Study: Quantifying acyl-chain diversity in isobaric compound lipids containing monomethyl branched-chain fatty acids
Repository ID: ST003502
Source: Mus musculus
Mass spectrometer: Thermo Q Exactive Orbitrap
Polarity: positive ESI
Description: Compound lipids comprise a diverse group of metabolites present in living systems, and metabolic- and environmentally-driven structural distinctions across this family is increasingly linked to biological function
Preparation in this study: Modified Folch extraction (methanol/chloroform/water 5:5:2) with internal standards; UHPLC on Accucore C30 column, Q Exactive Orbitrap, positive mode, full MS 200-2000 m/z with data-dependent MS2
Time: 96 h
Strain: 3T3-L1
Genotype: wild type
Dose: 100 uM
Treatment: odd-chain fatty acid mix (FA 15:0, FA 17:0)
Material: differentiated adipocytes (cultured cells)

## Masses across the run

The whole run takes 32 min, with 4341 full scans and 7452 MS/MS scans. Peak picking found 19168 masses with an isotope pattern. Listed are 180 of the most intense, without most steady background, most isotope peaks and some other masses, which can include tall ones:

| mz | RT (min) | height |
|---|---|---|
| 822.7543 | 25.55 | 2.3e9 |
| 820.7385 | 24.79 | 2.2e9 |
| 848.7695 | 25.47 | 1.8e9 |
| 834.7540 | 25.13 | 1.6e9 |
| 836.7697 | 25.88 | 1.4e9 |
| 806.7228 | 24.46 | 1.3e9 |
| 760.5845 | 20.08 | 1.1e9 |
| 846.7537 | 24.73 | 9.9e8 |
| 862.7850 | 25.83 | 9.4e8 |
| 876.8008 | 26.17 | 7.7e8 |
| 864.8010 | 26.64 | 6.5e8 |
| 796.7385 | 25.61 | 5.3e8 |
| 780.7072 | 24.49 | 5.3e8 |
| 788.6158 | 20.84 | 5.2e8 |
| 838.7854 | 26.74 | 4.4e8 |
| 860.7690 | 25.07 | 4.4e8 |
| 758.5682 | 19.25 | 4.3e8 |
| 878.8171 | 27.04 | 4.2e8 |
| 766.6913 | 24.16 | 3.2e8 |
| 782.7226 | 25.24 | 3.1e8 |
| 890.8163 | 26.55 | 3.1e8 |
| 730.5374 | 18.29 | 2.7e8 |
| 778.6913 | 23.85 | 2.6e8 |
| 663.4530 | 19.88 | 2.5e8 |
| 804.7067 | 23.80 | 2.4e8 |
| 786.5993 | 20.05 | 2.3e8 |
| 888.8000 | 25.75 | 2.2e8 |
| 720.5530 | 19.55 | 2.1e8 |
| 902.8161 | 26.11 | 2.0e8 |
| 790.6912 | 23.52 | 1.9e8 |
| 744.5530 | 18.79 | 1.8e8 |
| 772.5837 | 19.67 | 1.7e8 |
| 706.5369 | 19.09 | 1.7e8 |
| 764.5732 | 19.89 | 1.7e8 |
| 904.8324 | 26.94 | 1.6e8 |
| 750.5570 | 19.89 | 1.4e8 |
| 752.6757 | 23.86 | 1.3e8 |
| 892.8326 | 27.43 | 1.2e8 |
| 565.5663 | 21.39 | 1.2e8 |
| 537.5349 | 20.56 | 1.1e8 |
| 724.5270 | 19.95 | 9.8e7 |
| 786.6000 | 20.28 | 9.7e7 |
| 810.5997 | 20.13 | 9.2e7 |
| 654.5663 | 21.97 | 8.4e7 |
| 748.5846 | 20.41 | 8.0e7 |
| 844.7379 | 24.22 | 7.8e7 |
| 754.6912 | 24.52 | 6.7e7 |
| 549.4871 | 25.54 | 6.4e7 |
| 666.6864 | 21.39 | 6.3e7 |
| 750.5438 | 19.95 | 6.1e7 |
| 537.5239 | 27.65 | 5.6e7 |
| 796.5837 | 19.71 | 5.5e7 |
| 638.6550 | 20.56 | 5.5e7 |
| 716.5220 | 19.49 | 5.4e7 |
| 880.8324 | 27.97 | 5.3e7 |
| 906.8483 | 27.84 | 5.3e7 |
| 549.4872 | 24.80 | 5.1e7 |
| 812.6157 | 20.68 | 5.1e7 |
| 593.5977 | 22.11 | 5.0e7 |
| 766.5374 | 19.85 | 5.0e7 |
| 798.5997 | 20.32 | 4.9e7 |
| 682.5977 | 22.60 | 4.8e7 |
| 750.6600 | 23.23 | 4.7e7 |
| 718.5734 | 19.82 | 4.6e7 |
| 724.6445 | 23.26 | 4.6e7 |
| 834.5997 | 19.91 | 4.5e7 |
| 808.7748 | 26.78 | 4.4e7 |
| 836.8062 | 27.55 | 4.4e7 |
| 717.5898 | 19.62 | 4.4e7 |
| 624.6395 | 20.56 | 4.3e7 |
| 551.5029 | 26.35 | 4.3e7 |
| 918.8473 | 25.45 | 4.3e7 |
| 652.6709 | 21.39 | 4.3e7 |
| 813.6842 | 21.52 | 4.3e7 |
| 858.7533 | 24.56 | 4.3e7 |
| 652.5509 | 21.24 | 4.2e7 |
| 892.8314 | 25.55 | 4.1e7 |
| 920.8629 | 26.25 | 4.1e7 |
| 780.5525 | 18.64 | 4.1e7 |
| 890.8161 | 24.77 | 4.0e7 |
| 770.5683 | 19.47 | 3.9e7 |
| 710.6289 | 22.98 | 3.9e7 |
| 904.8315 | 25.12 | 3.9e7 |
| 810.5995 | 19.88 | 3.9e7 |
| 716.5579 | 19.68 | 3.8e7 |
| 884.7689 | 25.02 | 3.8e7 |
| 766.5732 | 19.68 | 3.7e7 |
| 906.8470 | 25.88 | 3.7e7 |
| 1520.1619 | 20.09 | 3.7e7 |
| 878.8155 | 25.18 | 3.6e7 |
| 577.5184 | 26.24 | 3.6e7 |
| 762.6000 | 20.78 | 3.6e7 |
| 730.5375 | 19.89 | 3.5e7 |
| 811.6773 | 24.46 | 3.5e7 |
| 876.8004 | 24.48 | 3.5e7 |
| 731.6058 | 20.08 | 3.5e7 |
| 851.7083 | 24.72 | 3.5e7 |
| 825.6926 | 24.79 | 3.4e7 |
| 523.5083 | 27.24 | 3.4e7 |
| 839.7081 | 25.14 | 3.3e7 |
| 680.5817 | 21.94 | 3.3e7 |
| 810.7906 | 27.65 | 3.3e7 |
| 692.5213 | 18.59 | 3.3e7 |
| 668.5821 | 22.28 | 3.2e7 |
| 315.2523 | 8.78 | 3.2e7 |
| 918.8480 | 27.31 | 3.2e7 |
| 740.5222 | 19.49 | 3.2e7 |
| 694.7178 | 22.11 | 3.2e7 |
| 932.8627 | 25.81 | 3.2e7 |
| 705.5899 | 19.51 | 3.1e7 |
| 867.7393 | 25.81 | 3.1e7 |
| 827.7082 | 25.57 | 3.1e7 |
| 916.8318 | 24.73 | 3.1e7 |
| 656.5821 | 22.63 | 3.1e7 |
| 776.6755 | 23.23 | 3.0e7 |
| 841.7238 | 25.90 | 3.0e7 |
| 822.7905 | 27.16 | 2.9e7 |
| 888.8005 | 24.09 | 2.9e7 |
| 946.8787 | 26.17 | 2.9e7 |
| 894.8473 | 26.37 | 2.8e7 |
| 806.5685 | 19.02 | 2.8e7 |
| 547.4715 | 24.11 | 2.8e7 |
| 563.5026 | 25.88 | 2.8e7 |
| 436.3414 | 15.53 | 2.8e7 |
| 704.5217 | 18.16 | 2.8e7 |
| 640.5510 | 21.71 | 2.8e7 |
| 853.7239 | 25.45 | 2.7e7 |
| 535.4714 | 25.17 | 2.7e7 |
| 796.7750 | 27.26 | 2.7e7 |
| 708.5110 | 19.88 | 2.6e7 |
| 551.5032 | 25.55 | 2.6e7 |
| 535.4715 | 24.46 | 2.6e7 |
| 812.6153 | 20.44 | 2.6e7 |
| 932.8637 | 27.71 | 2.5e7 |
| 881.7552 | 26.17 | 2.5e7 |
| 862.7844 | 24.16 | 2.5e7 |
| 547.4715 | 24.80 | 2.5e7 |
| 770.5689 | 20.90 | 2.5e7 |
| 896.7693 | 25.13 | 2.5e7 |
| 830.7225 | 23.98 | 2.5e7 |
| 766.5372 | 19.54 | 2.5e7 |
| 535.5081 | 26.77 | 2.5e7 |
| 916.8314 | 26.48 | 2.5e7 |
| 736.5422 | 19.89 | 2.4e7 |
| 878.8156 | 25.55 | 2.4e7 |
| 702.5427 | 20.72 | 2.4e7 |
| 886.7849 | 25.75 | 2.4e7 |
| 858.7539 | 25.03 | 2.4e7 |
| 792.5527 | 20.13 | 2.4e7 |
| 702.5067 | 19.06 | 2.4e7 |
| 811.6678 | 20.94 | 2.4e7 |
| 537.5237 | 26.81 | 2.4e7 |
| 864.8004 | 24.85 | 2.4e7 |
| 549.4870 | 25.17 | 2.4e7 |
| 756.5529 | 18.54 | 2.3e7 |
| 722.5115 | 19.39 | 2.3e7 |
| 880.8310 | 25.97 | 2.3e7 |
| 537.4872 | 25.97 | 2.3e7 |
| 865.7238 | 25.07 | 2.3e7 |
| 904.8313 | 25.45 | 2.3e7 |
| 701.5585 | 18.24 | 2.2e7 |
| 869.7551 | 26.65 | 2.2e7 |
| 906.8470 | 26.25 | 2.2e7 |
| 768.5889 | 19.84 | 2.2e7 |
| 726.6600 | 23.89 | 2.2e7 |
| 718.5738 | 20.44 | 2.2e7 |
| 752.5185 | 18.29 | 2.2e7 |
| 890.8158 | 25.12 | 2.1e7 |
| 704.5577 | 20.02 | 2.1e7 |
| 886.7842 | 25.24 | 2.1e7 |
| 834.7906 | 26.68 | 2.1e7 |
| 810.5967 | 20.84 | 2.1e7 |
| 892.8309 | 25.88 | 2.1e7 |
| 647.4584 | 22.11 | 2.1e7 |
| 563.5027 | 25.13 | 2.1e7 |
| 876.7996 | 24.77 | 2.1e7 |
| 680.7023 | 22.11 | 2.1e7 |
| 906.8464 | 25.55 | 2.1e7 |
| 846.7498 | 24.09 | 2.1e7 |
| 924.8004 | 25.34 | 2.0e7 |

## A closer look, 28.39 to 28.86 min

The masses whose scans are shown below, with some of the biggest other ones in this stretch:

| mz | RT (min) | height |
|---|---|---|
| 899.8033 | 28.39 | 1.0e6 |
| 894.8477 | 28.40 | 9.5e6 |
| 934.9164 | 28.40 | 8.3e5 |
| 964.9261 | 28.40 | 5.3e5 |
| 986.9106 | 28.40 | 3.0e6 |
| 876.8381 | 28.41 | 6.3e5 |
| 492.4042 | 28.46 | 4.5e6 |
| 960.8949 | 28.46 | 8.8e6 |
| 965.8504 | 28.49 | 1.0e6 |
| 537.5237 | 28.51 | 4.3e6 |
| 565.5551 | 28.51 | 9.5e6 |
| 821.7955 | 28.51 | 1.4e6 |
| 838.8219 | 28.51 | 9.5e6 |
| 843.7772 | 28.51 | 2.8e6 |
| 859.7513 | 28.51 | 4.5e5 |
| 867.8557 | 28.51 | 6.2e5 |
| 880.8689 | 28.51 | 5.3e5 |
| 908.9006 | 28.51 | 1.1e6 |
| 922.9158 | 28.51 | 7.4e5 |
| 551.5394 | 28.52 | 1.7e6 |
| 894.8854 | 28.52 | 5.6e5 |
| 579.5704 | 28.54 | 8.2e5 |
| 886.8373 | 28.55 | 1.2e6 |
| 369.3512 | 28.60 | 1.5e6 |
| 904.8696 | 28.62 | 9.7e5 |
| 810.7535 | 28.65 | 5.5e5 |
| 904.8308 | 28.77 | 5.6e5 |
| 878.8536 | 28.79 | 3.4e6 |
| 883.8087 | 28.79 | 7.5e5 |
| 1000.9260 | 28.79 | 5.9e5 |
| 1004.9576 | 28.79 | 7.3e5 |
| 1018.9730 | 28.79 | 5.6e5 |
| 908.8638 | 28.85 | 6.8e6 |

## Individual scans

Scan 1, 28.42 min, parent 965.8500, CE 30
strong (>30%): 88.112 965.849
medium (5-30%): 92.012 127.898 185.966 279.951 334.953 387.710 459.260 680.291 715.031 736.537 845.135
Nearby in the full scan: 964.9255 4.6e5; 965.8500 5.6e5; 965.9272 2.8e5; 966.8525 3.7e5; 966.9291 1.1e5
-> Ion formula C61H114NaO6+; adduct and structure open. Another ion of the same compound would help confirm this. Much of the strong signal is not assigned to this ion.

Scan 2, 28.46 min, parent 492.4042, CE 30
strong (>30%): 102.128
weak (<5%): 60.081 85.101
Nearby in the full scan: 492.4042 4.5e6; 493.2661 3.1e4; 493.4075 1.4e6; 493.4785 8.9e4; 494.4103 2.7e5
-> Ion formula probably C30H54NO4+. (p = 0.81)

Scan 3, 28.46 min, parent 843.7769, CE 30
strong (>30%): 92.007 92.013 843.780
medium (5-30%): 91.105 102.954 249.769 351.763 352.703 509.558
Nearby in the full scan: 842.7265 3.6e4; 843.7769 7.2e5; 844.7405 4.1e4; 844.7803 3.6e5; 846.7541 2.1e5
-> Ion formula C53H104NaO5+; adduct and structure open. Another ion of the same compound would help confirm this. Much of the strong signal is not assigned to this ion.

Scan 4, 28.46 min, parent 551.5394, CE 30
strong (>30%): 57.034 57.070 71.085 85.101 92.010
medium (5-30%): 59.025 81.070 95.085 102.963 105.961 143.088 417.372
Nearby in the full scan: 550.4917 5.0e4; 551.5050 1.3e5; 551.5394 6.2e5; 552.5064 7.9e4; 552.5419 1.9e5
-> Formula candidates: C36H71O3+, score 0.88. The first would be C36H70O3 as [M+H]+. Under C36H71O3+: assigned ions: 95.085 C7H11+, 85.101 C6H13+, 81.070 C6H9+, 71.085 C5H11+, 57.070 C4H9+, 57.034 C3H5O+.

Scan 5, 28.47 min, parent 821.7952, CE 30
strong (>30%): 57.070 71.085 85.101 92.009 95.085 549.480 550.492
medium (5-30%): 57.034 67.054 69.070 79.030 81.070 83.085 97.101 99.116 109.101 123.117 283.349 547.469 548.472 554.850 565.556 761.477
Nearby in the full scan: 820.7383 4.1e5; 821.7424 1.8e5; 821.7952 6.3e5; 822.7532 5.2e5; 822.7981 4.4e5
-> Elutes with scan 3, and together they fit one molecule, C53H104O5, as [M+Na]+ there and [M+H]+ here. That would make the ion C53H105O5+.
Peaks:
m/z 57.034 C3H5O+
m/z 57.070 C4H9+
m/z 67.054 C5H7+
m/z 69.070 C5H9+
m/z 71.085 C5H11+
m/z 81.070 C6H9+
m/z 83.085 C6H11+
m/z 85.101 C6H13+
m/z 95.085 C7H11+
m/z 97.101 C7H13+
m/z 99.116 C7H15+
m/z 109.101 C8H13+
m/z 123.117 C9H15+
m/z 565.556 C37H73O3+

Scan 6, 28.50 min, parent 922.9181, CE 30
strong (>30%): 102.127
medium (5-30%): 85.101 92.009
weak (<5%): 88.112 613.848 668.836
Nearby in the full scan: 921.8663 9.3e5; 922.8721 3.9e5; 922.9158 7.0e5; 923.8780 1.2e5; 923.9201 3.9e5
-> By mass alone: 102.127 C6H16N+, 85.101 C6H13+.

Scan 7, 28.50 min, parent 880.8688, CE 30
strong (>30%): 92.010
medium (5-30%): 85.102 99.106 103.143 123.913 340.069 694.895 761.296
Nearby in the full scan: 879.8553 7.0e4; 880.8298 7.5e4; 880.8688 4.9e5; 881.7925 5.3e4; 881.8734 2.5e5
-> Ion formula probably C56H114NO5+.

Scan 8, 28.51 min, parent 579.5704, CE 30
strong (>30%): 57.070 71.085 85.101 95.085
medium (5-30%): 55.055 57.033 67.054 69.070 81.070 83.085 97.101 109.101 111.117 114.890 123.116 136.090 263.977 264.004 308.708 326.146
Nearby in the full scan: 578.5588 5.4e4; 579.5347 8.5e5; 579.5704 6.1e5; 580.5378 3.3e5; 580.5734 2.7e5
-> Formula candidates: C38H75O3+, score 0.88. The first would be C38H74O3 as [M+H]+. Under C38H75O3+: assigned product ions: 123.116 C9H15+, 111.117 C8H15+, 109.101 C8H13+, 97.101 C7H13+, 95.085 C7H11+, 85.101 C6H13+, 83.085 C6H11+, 81.070 C6H9+, 71.085 C5H11+, 69.070 C5H9+, 67.054 C5H7+, 57.070 C4H9+, 57.033 C3H5O+, 55.055 C4H7+. The spectrum may be mixed.

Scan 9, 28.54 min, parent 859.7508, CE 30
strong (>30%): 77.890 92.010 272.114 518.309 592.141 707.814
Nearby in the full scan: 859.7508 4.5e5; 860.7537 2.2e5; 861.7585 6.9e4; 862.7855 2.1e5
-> Appears at about the same time as scan 3, and the two masses fit one molecule, C53H104O5, as [M+Na]+ there and [M+K]+ here. The ion is then C53H104KO5+.

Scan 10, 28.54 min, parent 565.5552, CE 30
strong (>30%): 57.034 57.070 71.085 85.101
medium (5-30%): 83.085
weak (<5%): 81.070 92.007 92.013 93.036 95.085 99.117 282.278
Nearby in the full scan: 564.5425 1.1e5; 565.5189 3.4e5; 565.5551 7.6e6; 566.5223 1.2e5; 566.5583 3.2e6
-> Formula candidates: C37H73O3+, score 0.89. The first would be C37H72O3 as [M+H]+. Under C37H73O3+: fragments: 95.085 C7H11+, 85.101 C6H13+, 83.085 C6H11+, 81.070 C6H9+, 71.085 C5H11+, 57.070 C4H9+, 57.034 C3H5O+.

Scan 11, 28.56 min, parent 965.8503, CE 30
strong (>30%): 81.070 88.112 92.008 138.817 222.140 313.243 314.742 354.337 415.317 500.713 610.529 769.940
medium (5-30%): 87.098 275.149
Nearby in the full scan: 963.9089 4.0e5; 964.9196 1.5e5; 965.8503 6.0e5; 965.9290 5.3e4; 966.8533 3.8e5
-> Ion formula C61H114NaO6+; adduct and structure open. Another ion of the same compound would help confirm this.

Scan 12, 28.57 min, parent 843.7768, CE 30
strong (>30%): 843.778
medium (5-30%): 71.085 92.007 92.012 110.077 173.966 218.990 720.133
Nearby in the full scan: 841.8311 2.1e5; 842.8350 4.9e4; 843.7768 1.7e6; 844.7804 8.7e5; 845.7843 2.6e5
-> Ion formula C53H104NaO5+; adduct and structure open. Another ion of the same compound would help confirm this.

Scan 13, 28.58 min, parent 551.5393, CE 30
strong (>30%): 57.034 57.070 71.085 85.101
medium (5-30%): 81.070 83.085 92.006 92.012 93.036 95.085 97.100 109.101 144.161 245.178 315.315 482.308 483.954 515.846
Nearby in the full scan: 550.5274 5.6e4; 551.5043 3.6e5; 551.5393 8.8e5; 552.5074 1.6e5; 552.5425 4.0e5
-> Formula candidates: C36H71O3+, score 0.84. The first would be C36H70O3 as [M+H]+. Under C36H71O3+: fragment formulas: 109.101 C8H13+, 97.100 C7H13+, 95.085 C7H11+, 85.101 C6H13+, 83.085 C6H11+, 81.070 C6H9+, 71.085 C5H11+, 57.070 C4H9+, 57.034 C3H5O+.

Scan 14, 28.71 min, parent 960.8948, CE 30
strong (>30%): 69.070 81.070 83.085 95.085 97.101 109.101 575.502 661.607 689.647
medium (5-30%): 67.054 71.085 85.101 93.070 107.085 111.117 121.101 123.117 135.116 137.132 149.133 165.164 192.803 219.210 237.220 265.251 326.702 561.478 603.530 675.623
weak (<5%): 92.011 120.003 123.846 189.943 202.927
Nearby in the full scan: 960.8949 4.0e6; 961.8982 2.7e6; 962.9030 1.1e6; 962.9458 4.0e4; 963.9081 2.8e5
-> triacylglycerol; TG 58:2; C61H114O6; [M+NH4]+. Sum composition; the individual chains are not resolved.
Peaks:
m/z 67.054 C5H7+
m/z 69.070 C5H9+
m/z 71.085 C5H11+
m/z 81.070 C6H9+
m/z 83.085 C6H11+
m/z 85.101 C6H13+
m/z 93.070 C7H9+
m/z 95.085 C7H11+
m/z 97.101 C7H13+
m/z 107.085 C8H11+
m/z 109.101 C8H13+
m/z 111.117 C8H15+
m/z 121.101 C9H13+
m/z 123.117 C9H15+
m/z 135.116 C10H15+
m/z 137.132 C10H17+
m/z 149.133 C11H17+
m/z 165.164 C12H21+
m/z 219.210 C16H27+
m/z 237.220 C16H29O+
m/z 575.502 C37H67O4+

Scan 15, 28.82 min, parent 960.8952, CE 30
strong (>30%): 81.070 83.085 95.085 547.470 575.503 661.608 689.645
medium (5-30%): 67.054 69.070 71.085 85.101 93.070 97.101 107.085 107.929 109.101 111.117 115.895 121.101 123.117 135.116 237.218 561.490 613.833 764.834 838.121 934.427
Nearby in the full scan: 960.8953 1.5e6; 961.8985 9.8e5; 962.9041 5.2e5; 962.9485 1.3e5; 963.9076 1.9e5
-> Level 3: TG 58:2 | C61H114O6 | [M+NH4]+. Only the total of carbons and double bonds is known.
Peaks:
m/z 67.054 C5H7+
m/z 69.070 C5H9+
m/z 71.085 C5H11+
m/z 81.070 C6H9+
m/z 83.085 C6H11+
m/z 85.101 C6H13+
m/z 93.070 C7H9+
m/z 95.085 C7H11+
m/z 97.101 C7H13+
m/z 107.085 C8H11+
m/z 109.101 C8H13+
m/z 111.117 C8H15+
m/z 121.101 C9H13+
m/z 123.117 C9H15+
m/z 135.116 C10H15+
m/z 547.470 C35H63O4+
m/z 575.503 C37H67O4+

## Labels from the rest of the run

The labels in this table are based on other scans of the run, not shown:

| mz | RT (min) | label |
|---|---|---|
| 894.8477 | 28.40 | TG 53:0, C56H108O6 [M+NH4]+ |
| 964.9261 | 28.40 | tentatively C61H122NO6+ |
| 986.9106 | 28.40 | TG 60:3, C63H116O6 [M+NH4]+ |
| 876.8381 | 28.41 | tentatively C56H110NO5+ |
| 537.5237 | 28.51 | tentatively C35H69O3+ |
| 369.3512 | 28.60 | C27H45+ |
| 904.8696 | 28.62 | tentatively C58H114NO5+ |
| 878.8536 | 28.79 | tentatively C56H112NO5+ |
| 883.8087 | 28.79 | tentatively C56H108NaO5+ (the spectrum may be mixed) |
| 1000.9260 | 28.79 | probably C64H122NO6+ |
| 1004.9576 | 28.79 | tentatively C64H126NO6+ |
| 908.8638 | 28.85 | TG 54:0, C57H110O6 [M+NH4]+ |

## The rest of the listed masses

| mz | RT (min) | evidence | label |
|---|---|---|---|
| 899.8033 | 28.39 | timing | probably [M+Na]+ of the molecule that gives 894.8477 (TG 53:0) |
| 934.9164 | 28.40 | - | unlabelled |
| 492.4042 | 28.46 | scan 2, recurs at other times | tentatively C30H54NO4+ (perhaps background, or a peak's tail) |
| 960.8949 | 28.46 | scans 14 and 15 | TG 58:2, C61H114O6 [M+NH4]+ |
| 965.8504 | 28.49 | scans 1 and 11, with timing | probably [M+Na]+ of the molecule that gives 960.8949 (TG 58:2) |
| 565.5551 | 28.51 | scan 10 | unlabelled |
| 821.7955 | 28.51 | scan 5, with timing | probably [M+H]+ of the molecule that gives 843.7772 (C53H104O5) |
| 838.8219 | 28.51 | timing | probably [M+NH4]+ of the molecule that gives 843.7772 (C53H104O5) |
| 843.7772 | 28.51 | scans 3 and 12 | probably C53H104NaO5+ (the spectrum may be mixed), which with 821.7955, 838.8219 and 859.7513 fits [M+Na]+ of C53H104O5 |
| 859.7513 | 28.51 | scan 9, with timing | probably [M+K]+ of the molecule that gives 843.7772 (C53H104O5) |
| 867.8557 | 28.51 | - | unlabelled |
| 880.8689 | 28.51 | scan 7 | tentatively C56H114NO5+ |
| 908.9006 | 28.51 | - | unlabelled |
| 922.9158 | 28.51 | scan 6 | unlabelled |
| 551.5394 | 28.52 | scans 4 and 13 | unlabelled |
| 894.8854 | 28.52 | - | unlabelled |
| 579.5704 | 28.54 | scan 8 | unlabelled |
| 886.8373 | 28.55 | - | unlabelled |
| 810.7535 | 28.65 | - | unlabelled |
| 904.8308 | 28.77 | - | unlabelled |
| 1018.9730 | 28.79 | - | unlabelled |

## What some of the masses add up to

- At 28.40 min, 2 masses probably come from one molecule, TG 53:0 (C56H108O6): 894.8477 [M+NH4]+ and 899.8033 [M+Na]+.
- At 28.46 min, 2 masses probably come from one molecule, TG 58:2 (C61H114O6): 960.8949 [M+NH4]+ and 965.8504 [M+Na]+.
- At 28.51 min, 4 masses probably come from one molecule, C53H104O5: 843.7772 [M+Na]+, 821.7955 [M+H]+, 838.8219 [M+NH4]+ and 859.7513 [M+K]+.